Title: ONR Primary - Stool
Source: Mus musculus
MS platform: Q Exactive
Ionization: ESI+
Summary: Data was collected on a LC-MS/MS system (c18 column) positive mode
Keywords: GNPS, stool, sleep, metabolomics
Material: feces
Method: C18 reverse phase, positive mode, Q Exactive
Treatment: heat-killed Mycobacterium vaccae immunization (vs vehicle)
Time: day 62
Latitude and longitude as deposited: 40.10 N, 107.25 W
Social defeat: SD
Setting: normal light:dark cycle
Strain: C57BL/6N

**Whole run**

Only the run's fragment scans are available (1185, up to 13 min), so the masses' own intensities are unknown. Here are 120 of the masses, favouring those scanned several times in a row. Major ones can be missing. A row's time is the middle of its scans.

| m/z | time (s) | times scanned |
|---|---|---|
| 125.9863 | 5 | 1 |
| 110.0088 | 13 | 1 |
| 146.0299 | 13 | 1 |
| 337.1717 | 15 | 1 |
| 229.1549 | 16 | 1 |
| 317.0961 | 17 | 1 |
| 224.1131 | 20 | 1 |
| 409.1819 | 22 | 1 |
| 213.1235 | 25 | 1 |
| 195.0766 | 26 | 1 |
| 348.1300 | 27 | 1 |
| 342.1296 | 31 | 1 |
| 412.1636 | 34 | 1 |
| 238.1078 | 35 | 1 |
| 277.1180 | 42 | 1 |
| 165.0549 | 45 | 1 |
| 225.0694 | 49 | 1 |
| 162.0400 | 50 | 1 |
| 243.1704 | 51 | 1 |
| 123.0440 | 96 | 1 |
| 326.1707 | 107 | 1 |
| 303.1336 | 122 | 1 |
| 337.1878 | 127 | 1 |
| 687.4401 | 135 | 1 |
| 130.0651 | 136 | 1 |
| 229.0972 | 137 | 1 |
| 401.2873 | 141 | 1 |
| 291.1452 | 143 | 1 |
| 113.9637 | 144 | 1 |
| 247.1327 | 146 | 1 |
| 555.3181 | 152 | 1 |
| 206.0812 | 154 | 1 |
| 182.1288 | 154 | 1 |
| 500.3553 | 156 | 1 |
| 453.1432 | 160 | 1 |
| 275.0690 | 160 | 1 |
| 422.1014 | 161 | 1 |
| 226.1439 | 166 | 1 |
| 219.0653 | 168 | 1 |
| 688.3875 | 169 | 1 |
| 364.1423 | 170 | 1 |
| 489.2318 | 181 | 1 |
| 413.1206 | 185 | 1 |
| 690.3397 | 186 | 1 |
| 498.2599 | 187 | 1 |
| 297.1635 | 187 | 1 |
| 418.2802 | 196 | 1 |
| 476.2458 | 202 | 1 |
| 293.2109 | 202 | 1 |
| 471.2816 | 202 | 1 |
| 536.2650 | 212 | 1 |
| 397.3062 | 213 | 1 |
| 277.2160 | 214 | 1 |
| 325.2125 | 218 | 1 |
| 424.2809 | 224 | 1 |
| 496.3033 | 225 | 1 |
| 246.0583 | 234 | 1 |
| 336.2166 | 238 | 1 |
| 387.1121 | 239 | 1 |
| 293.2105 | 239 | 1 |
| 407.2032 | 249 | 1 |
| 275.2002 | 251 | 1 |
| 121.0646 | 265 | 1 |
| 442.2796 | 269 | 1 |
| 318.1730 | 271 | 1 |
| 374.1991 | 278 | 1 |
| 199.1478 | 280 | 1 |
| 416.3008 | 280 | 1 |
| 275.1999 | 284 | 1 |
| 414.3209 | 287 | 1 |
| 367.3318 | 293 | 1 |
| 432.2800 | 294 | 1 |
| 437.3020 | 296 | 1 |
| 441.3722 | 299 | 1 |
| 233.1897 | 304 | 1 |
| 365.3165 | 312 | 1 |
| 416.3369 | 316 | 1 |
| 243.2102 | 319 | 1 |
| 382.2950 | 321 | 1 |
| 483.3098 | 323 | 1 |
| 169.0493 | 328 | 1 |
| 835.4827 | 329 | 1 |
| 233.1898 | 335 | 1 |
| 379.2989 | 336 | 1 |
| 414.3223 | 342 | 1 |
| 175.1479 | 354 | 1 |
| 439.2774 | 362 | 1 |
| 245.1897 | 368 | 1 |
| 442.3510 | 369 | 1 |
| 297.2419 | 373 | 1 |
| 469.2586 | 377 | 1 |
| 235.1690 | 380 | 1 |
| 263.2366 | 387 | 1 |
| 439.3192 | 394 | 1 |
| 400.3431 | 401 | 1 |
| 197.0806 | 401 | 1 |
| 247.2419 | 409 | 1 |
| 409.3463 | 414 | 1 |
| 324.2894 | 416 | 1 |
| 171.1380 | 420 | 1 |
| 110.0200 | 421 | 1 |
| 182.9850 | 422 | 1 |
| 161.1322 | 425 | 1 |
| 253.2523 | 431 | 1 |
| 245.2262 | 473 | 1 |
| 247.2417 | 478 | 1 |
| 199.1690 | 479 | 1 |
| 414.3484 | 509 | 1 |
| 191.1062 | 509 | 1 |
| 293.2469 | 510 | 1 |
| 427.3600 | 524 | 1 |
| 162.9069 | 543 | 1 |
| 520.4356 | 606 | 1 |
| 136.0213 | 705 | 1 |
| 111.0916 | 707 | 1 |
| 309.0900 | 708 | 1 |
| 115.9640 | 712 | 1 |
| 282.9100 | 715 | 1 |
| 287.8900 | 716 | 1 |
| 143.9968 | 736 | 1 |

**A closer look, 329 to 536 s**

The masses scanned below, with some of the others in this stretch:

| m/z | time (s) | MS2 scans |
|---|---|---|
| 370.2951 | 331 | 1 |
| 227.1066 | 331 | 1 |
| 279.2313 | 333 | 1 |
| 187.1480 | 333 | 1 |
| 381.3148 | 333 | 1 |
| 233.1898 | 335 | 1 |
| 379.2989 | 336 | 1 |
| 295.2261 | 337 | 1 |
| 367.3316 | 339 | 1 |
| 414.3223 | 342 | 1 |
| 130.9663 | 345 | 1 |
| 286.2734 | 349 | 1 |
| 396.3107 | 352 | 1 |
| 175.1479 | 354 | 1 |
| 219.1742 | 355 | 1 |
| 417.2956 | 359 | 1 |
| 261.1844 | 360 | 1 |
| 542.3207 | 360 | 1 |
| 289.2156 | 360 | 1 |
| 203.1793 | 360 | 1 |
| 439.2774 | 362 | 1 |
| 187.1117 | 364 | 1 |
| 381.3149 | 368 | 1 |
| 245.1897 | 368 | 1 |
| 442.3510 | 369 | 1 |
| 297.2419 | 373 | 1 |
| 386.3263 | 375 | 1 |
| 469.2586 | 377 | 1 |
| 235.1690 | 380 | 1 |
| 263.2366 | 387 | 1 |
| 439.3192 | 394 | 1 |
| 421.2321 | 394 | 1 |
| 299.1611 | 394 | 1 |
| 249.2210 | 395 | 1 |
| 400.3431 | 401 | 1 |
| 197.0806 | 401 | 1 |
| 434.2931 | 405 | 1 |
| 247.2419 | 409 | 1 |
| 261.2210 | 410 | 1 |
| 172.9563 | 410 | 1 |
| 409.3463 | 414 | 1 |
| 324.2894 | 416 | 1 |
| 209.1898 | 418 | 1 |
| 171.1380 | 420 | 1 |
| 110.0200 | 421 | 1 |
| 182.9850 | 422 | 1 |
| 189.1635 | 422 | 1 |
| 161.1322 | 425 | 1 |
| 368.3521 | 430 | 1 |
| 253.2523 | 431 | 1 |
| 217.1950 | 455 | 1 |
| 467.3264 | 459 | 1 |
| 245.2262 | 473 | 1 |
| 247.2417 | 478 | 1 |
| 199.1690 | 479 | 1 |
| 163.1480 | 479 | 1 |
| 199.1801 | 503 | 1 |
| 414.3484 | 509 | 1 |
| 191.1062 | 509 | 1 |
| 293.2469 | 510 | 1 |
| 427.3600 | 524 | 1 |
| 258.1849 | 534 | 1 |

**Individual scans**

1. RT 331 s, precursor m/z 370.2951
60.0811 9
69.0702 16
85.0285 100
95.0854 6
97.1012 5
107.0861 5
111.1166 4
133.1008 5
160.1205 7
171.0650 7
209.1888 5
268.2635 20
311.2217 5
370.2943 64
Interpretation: Lipid: CAR 14:1 (C21H39NO4, [M+H]+).
Peaks:
60.0811: C3H10N+
69.0702: C5H9+
85.0285: C4H5O2+
95.0854: C7H11+
97.1012: C7H13+
107.0861: C8H11+
111.1166: C8H15+
133.1008: C10H13+
171.0650: C8H11O4+ (C13H29N lost)
268.2635: C17H34NO+ (C4H6O3 lost)
311.2217: C18H31O4+ (C3H9N lost)
370.2943: C21H40NO4+ precursor

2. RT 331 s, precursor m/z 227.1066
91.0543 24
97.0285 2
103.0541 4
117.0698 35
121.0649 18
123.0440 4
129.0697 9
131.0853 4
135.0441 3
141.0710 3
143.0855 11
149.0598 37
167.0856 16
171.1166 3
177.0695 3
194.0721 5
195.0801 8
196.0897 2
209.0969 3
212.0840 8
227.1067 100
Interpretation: Composition C15H15O2+; not identified further. Estimated probability 1.00.
Peaks:
91.0543: C7H7+ (C8H8O2 lost)
97.0285: C5H5O2+ (C10H10 lost)
103.0541: C8H7+ (C7H8O2 lost)
117.0698: C9H9+ (C6H6O2 lost)
121.0649: C8H9O+ (C7H6O lost)
123.0440: C7H7O2+ (C8H8 lost)
129.0697: C10H9+ (C5H6O2 lost)
131.0853: C10H11+ (C5H4O2 lost)
135.0441: C8H7O2+ (C7H8 lost)
143.0855: C11H11+ (C4H4O2 lost)
149.0598: C9H9O2+ (C6H6 lost)
167.0856: C13H11+ (C2H4O2 lost)
171.1166: C13H15+ (C2O2 lost)
177.0695: C14H9+
194.0721: C14H10O+•
195.0801: C14H11O+ (CH4O lost)
209.0969: C15H13O+ (H2O lost)
212.0840: C14H12O2+•
227.1067: C15H15O2+ precursor

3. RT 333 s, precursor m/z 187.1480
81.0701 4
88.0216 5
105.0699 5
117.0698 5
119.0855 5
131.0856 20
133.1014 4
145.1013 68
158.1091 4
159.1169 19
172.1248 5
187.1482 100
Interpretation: Composition C14H19+; not identified further. Estimated probability 1.00.
Peaks:
81.0701: C6H9+ (C8H10 lost)
105.0699: C8H9+ (C6H10 lost)
117.0698: C9H9+ (C5H10 lost)
119.0855: C9H11+ (C5H8 lost)
131.0856: C10H11+ (C4H8 lost)
133.1014: C10H13+ (C4H6 lost)
145.1013: C11H13+ (C3H6 lost)
159.1169: C12H15+ (C2H4 lost)
187.1482: C14H19+ precursor

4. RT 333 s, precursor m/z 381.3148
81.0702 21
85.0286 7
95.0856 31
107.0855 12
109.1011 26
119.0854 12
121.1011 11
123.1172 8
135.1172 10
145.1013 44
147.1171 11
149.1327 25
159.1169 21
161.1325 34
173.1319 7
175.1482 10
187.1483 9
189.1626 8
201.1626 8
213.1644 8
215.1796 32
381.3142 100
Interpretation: Composition C27H41O+; not identified further. Estimated probability 0.99.
Peaks:
81.0702: C6H9+
95.0856: C7H11+
107.0855: C8H11+
109.1011: C8H13+
119.0854: C9H11+
121.1011: C9H13+
123.1172: C9H15+
135.1172: C10H15+
145.1013: C11H13+
147.1171: C11H15+
149.1327: C11H17+
159.1169: C12H15+
161.1325: C12H17+
173.1319: C13H17+
175.1482: C13H19+
187.1483: C14H19+ (C13H22O lost)
213.1644: C16H21+ (C11H20O lost)
215.1796: C16H23+ (C11H18O lost)
381.3142: C27H41O+ precursor

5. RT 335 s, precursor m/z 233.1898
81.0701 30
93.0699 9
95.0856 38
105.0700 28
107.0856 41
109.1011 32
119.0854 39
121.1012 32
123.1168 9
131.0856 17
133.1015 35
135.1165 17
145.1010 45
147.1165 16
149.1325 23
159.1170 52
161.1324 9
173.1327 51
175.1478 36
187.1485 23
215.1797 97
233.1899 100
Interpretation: Composition C16H25O+; not identified further. Estimated probability 1.00.
Peaks:
81.0701: C6H9+ (C10H16O lost)
93.0699: C7H9+ (C9H16O lost)
95.0856: C7H11+ (C9H14O lost)
105.0700: C8H9+ (C8H16O lost)
107.0856: C8H11+ (C8H14O lost)
109.1011: C8H13+ (C8H12O lost)
119.0854: C9H11+ (C7H14O lost)
121.1012: C9H13+ (C7H12O lost)
123.1168: C9H15+ (C7H10O lost)
131.0856: C10H11+ (C6H14O lost)
133.1015: C10H13+ (C6H12O lost)
135.1165: C10H15+ (C6H10O lost)
145.1010: C11H13+ (C5H12O lost)
147.1165: C11H15+ (C5H10O lost)
149.1325: C11H17+ (C5H8O lost)
159.1170: C12H15+ (C4H10O lost)
161.1324: C12H17+ (C4H8O lost)
173.1327: C13H17+ (C3H8O lost)
175.1478: C13H19+ (C3H6O lost)
187.1485: C14H19+ (C2H6O lost)
215.1797: C16H23+ (H2O lost)
233.1899: C16H25O+ precursor

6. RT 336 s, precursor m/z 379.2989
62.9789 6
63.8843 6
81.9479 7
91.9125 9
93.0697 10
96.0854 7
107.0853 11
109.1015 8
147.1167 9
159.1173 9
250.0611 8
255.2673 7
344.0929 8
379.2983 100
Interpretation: Best ion formula, uncertain: C27H39O+. This ion alone may not settle the call.

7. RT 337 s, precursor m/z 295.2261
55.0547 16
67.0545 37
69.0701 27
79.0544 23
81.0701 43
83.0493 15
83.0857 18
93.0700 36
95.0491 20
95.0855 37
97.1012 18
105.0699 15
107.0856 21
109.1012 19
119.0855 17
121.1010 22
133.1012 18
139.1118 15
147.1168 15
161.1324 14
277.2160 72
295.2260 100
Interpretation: Composition C18H31O3+; not identified further. Estimated probability 1.00.
Peaks:
55.0547: C4H7+
67.0545: C5H7+
69.0701: C5H9+
79.0544: C6H7+
81.0701: C6H9+
83.0493: C5H7O+
83.0857: C6H11+
93.0700: C7H9+
95.0491: C6H7O+
95.0855: C7H11+
97.1012: C7H13+ (C11H18O3 lost)
105.0699: C8H9+ (C10H22O3 lost)
107.0856: C8H11+ (C10H20O3 lost)
109.1012: C8H13+ (C10H18O3 lost)
119.0855: C9H11+ (C9H20O3 lost)
121.1010: C9H13+ (C9H18O3 lost)
133.1012: C10H13+ (C8H18O3 lost)
139.1118: C9H15O+ (C9H16O2 lost)
147.1168: C11H15+ (C7H16O3 lost)
161.1324: C12H17+ (C6H14O3 lost)
277.2160: C18H29O2+ (H2O lost)
295.2260: C18H31O3+ precursor

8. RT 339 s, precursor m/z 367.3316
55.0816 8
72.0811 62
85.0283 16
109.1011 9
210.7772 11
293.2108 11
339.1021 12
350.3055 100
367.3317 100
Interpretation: Composition C22H43N2O2+; not identified further. Estimated probability 0.99.
Peaks:
72.0811: C4H10N+
85.0283: C4H5O2+
109.1011: C8H13+
350.3055: C22H40NO2+ (NH3 lost)
367.3317: C22H43N2O2+ precursor

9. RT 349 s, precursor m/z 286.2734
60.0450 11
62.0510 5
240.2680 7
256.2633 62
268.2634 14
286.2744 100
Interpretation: Ion C17H36NO2+, likely [M+H]+ of C17H35NO2; structure open. Estimated probability 0.86.
Peaks:
60.0450: C2H6NO+
240.2680: C16H34N+ (CH2O2 lost)
256.2633: C16H34NO+ (CH2O lost)
268.2634: C17H34NO+ (H2O lost)
286.2744: C17H36NO2+ precursor

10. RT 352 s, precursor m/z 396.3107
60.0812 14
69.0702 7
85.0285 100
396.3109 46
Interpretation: Composition C23H42NO4+; not identified further. Estimated probability 1.00.
Peaks:
60.0812: C3H10N+
69.0702: C5H9+
85.0285: C4H5O2+
396.3109: C23H42NO4+ precursor

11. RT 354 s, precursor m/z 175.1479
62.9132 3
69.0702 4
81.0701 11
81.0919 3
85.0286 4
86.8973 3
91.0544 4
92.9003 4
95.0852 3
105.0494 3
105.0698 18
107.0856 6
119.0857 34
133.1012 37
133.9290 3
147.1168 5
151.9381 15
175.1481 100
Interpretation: Composition C13H19+; not identified further. Estimated probability 1.00.
Peaks:
69.0702: C5H9+ (C8H10 lost)
81.0701: C6H9+ (C7H10 lost)
91.0544: C7H7+ (C6H12 lost)
95.0852: C7H11+ (C6H8 lost)
105.0698: C8H9+ (C5H10 lost)
107.0856: C8H11+ (C5H8 lost)
119.0857: C9H11+ (C4H8 lost)
133.1012: C10H13+ (C3H6 lost)
147.1168: C11H15+ (C2H4 lost)
175.1481: C13H19+ precursor

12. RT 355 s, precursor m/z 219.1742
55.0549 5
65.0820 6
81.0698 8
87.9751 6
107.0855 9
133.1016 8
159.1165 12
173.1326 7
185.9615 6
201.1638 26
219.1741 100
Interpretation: Composition C15H23O+; not identified further. Estimated probability 0.99.
Peaks:
55.0549: C4H7+ (C11H16O lost)
81.0698: C6H9+ (C9H14O lost)
107.0855: C8H11+ (C7H12O lost)
133.1016: C10H13+ (C5H10O lost)
159.1165: C12H15+ (C3H8O lost)
173.1326: C13H17+ (C2H6O lost)
201.1638: C15H21+ (H2O lost)
219.1741: C15H23O+ precursor

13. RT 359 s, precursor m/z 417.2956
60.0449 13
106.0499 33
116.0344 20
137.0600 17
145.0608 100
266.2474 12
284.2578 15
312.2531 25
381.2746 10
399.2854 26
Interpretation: Ion C21H41N2O6+, likely [M+H]+ of C21H40N2O6; structure open. Estimated probability 0.96.
Peaks:
60.0449: C2H6NO+
106.0499: C3H8NO3+
116.0344: C4H6NO3+
137.0600: C8H9O2+
145.0608: C5H9N2O3+
266.2474: C17H32NO+ (C4H9NO5 lost)
284.2578: C17H34NO2+ (C4H7NO4 lost)
312.2531: C18H34NO3+ (C3H7NO3 lost)
381.2746: C21H37N2O4+ (2 H2O lost)
399.2854: C21H39N2O5+ (H2O lost)
Possible structures for C21H40N2O6 [M+H]+ (probability):
CCCCCCCCCCCCCC(O)CC(=O)NCC(=O)NC(CO)C(=O)O (in silico) (0.15)
CC(C)CCCCCCCCCCC(O)CC(=O)NCC(=O)NC(CO)C(=O)O (in silico) (0.06)
other (0.79)

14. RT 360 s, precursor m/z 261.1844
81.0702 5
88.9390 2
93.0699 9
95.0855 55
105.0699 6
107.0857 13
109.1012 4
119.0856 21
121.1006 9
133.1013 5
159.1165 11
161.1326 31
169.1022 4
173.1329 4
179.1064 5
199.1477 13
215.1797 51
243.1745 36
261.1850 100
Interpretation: Composition C17H25O2+; not identified further. Estimated probability 1.00.
Peaks:
81.0702: C6H9+ (C11H16O2 lost)
93.0699: C7H9+ (C10H16O2 lost)
95.0855: C7H11+ (C10H14O2 lost)
105.0699: C8H9+ (C9H16O2 lost)
107.0857: C8H11+ (C9H14O2 lost)
109.1012: C8H13+ (C9H12O2 lost)
119.0856: C9H11+ (C8H14O2 lost)
121.1006: C9H13+ (C8H12O2 lost)
133.1013: C10H13+ (C7H12O2 lost)
159.1165: C12H15+ (C5H10O2 lost)
161.1326: C12H17+ (C5H8O2 lost)
173.1329: C13H17+ (C4H8O2 lost)
179.1064: C11H15O2+ (C6H10 lost)
199.1477: C15H19+ (C2H6O2 lost)
215.1797: C16H23+ (CH2O2 lost)
243.1745: C17H23O+ (H2O lost)
261.1850: C17H25O2+ precursor
Possible structures for C17H24O2 [M+H]+ (probability):
C=C1CCCC2(C)CC3OC(=O)C4(CC4C)C3CC12 (0.15)
C=C1CCCC2(C)CC3OC(=O)C(=CCC)C3CC12 (0.03)
C=C1CCC2C(C)C(=O)OC2C2(C)C(=C)CCC12C (0.03)
other (0.79)

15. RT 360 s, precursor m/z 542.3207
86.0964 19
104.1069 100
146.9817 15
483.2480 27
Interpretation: Ion C26H50NNaO7P+, likely [M+Na]+ of C26H50NO7P; structure open. Estimated probability 0.99. Likely class: Glycerophospholipids.
Peaks:
86.0964: C5H12N+
104.1069: C5H14NO+
146.9817: C2H5NaO4P+
483.2480: C23H41NaO7P+ (C3H9N lost)

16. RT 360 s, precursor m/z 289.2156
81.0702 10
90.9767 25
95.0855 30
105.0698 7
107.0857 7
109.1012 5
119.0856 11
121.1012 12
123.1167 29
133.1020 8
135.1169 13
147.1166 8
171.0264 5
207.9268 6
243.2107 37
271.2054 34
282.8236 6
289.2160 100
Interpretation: Composition C19H29O2+; not identified further. Estimated probability 1.00.
Peaks:
81.0702: C6H9+
95.0855: C7H11+ (C12H18O2 lost)
105.0698: C8H9+ (C11H20O2 lost)
107.0857: C8H11+ (C11H18O2 lost)
109.1012: C8H13+ (C11H16O2 lost)
119.0856: C9H11+ (C10H18O2 lost)
121.1012: C9H13+ (C10H16O2 lost)
123.1167: C9H15+ (C10H14O2 lost)
133.1020: C10H13+ (C9H16O2 lost)
135.1169: C10H15+ (C9H14O2 lost)
147.1166: C11H15+ (C8H14O2 lost)
243.2107: C18H27+ (CH2O2 lost)
271.2054: C19H27O+ (H2O lost)
289.2160: C19H29O2+ precursor

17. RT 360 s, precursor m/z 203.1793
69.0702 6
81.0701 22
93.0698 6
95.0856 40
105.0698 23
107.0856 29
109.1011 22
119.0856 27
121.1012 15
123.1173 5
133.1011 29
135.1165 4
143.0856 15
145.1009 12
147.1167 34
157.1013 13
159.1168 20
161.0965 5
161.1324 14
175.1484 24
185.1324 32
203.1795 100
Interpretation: Composition C15H23+; not identified further. Estimated probability 1.00.
Peaks:
69.0702: C5H9+ (C10H14 lost)
81.0701: C6H9+ (C9H14 lost)
93.0698: C7H9+ (C8H14 lost)
95.0856: C7H11+ (C8H12 lost)
105.0698: C8H9+ (C7H14 lost)
107.0856: C8H11+ (C7H12 lost)
109.1011: C8H13+ (C7H10 lost)
119.0856: C9H11+ (C6H12 lost)
121.1012: C9H13+ (C6H10 lost)
123.1173: C9H15+ (C6H8 lost)
133.1011: C10H13+ (C5H10 lost)
135.1165: C10H15+ (C5H8 lost)
145.1009: C11H13+ (C4H10 lost)
147.1167: C11H15+ (C4H8 lost)
159.1168: C12H15+ (C3H8 lost)
161.1324: C12H17+ (C3H6 lost)
175.1484: C13H19+ (C2H4 lost)
203.1795: C15H23+ precursor

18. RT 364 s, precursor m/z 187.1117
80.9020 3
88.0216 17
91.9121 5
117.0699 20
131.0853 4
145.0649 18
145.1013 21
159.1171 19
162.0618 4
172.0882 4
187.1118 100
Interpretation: Composition C13H15O+; not identified further. Estimated probability 0.99.
Peaks:
117.0699: C9H9+ (C4H6O lost)
131.0853: C10H11+ (C3H4O lost)
145.0649: C10H9O+ (C3H6 lost)
145.1013: C11H13+ (C2H2O lost)
159.1171: C12H15+ (CO lost)
172.0882: C12H12O+•
187.1118: C13H15O+ precursor

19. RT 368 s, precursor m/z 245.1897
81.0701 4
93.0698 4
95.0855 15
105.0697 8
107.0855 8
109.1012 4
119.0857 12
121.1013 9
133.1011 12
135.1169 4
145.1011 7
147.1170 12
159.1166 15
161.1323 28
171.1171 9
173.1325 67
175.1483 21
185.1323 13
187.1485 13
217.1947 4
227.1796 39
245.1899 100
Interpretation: Composition C17H25O+; not identified further. Estimated probability 0.99.
Peaks:
81.0701: C6H9+ (C11H16O lost)
93.0698: C7H9+ (C10H16O lost)
95.0855: C7H11+ (C10H14O lost)
105.0697: C8H9+ (C9H16O lost)
107.0855: C8H11+ (C9H14O lost)
109.1012: C8H13+ (C9H12O lost)
119.0857: C9H11+ (C8H14O lost)
121.1013: C9H13+ (C8H12O lost)
133.1011: C10H13+ (C7H12O lost)
135.1169: C10H15+ (C7H10O lost)
145.1011: C11H13+ (C6H12O lost)
147.1170: C11H15+ (C6H10O lost)
159.1166: C12H15+ (C5H10O lost)
161.1323: C12H17+ (C5H8O lost)
171.1171: C13H15+ (C4H10O lost)
173.1325: C13H17+ (C4H8O lost)
175.1483: C13H19+ (C4H6O lost)
185.1323: C14H17+ (C3H8O lost)
187.1485: C14H19+ (C3H6O lost)
217.1947: C16H25+ (CO lost)
227.1796: C17H23+ (H2O lost)
245.1899: C17H25O+ precursor
Possible structures for C17H26O2 [M+H-H2O]+ (probability):
CC1C(=O)CCC2(C)C3=CCCC(O)C3(C)CCC12 (0.13)
other (0.87)

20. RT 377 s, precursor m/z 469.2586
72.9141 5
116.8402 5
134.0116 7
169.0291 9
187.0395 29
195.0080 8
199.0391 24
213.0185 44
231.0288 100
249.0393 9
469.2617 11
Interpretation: Formula candidates: C28H37O6+, score 0.86. Assuming C28H37O6+: peaks explained: 249.0393 C12H9O6+, 231.0288 C12H7O5+, 199.0391 C12H7O3+, 187.0395 C11H7O3+.

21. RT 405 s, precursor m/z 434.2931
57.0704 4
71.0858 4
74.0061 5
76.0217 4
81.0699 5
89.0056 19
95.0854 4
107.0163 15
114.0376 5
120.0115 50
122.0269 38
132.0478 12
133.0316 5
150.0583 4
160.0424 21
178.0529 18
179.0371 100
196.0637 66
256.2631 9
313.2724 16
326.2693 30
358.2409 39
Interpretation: [M+H]+ of C22H43NO5S; a weak lead is CCCCCCCCCCCCCCCC(=O)NC(CSCC(O)CO)C(=O)O or something close to it. Estimated probability 0.51. Likely class: Carboxylic acids and derivatives.
Peaks:
57.0704: C4H9+
71.0858: C5H11+
74.0061: C2H4NS+
76.0217: C2H6NS+
81.0699: C6H9+
89.0056: C3H5OS+
95.0854: C7H11+
107.0163: C3H7O2S+
114.0376: C5H8NS+
120.0115: C3H6NO2S+
122.0269: C3H8NO2S+
132.0478: C5H10NOS+
133.0316: C5H9O2S+
150.0583: C5H12NO2S+
160.0424: C6H10NO2S+
178.0529: C6H12NO3S+
179.0371: C6H11O4S+
196.0637: C6H14NO4S+
256.2631: C16H34NO+ (C6H10O4S lost)
326.2693: C19H36NO3+ (C3H8O2S lost)
358.2409: C19H36NO3S+ (C3H8O2 lost)

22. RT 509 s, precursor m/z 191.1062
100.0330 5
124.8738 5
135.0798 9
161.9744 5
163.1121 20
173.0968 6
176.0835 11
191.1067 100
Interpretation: Ion C12H15O2+, likely [M+H]+ of C12H14O2; structure open. Estimated probability 0.87.
Peaks:
135.0798: C9H11O+ (C3H4O lost)
163.1121: C11H15O+ (CO lost)
173.0968: C12H13O+ (H2O lost)
176.0835: C11H12O2+•
191.1067: C12H15O2+ precursor

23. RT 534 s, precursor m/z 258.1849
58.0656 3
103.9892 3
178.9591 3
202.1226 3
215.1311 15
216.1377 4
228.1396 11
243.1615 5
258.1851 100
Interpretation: Ion C17H24NO+, likely [M+H]+ of C17H23NO; structure open. Estimated probability 0.78.
Peaks:
58.0656: C3H8N+
202.1226: C13H16NO+ (C4H8 lost)
215.1311: C14H17NO+•
216.1377: C14H18NO+ (C3H6 lost)
243.1615: C16H21NO+•
258.1851: C17H24NO+ precursor
Possible structures for C17H23NO [M+H]+ (probability):
2,6-ditert-butyl-1H-quinolin-4-one, CC(C)(C)c1ccc2[nH]c(C(C)(C)C)cc(=O)c2c1 (0.10)
2,8-ditert-butyl-1H-quinolin-4-one, CC(C)(C)c1cc(=O)c2cccc(C(C)(C)C)c2[nH]1 (0.04)
other (0.86)

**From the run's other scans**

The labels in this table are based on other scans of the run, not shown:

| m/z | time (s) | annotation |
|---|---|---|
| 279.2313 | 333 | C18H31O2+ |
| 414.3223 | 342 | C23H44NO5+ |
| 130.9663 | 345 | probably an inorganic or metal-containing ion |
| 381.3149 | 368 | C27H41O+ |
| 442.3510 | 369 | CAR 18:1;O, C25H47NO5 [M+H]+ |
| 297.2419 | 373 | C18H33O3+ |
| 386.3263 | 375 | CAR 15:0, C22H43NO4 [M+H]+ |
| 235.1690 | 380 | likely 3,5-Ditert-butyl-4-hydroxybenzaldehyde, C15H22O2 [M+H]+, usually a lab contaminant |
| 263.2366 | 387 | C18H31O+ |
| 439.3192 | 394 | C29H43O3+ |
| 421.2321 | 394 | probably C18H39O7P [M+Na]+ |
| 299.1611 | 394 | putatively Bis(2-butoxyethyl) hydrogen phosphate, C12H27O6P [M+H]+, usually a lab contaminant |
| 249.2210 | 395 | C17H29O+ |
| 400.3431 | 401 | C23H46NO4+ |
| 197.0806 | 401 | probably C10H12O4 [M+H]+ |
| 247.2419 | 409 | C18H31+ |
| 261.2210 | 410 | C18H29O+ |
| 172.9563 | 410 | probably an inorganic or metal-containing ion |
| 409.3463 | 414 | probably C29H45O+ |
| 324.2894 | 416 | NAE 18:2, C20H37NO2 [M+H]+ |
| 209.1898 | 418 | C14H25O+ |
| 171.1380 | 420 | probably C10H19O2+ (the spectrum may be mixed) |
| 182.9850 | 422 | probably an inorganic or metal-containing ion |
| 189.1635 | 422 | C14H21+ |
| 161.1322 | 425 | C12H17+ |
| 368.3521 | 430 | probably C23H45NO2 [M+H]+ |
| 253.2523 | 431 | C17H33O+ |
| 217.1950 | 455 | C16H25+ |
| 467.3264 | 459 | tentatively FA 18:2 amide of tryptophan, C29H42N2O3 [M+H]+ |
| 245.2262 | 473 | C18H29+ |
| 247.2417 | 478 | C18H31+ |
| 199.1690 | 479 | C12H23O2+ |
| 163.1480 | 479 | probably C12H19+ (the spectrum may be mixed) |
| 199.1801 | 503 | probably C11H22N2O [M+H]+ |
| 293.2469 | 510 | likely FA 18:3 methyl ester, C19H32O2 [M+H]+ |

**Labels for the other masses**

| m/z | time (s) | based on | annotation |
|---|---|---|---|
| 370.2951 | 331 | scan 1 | CAR 14:1, C21H39NO4 [M+H]+ |
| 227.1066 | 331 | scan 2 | C15H15O2+ |
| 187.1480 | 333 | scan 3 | C14H19+ |
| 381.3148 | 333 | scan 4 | C27H41O+ |
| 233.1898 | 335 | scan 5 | C16H25O+ |
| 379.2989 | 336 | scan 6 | tentatively C27H39O+ |
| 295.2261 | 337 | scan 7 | C18H31O3+ |
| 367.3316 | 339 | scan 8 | C22H43N2O2+ |
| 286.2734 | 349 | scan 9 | probably C17H35NO2 [M+H]+ |
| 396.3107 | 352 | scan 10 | C23H42NO4+ |
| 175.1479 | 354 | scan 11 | C13H19+ |
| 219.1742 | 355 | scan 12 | C15H23O+ |
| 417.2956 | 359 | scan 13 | probably C21H40N2O6 [M+H]+ |
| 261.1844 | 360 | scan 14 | C17H25O2+ |
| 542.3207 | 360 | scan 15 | probably C26H50NO7P [M+Na]+ |
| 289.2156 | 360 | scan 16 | C19H29O2+ |
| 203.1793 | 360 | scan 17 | C15H23+ |
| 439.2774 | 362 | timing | probably [M+Na]+ of the molecule that gives 417.2956 (C21H40N2O6) |
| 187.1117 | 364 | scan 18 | C13H15O+ |
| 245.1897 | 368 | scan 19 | C17H25O+ |
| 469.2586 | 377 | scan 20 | not assigned |
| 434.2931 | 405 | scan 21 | tentatively CCCCCCCCCCCCCCCC(=O)NC(CSCC(O)CO)C(=O)O or an isomer, C22H43NO5S [M+H]+ |
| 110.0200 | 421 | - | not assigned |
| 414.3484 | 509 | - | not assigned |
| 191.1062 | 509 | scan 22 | probably C12H14O2 [M+H]+ |
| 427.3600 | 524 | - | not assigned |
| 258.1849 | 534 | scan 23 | probably C17H23NO [M+H]+ |

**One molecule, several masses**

- At 359 s, 2 masses probably come from one molecule, C21H40N2O6: 417.2956 [M+H]+ and 439.2774 [M+Na]+.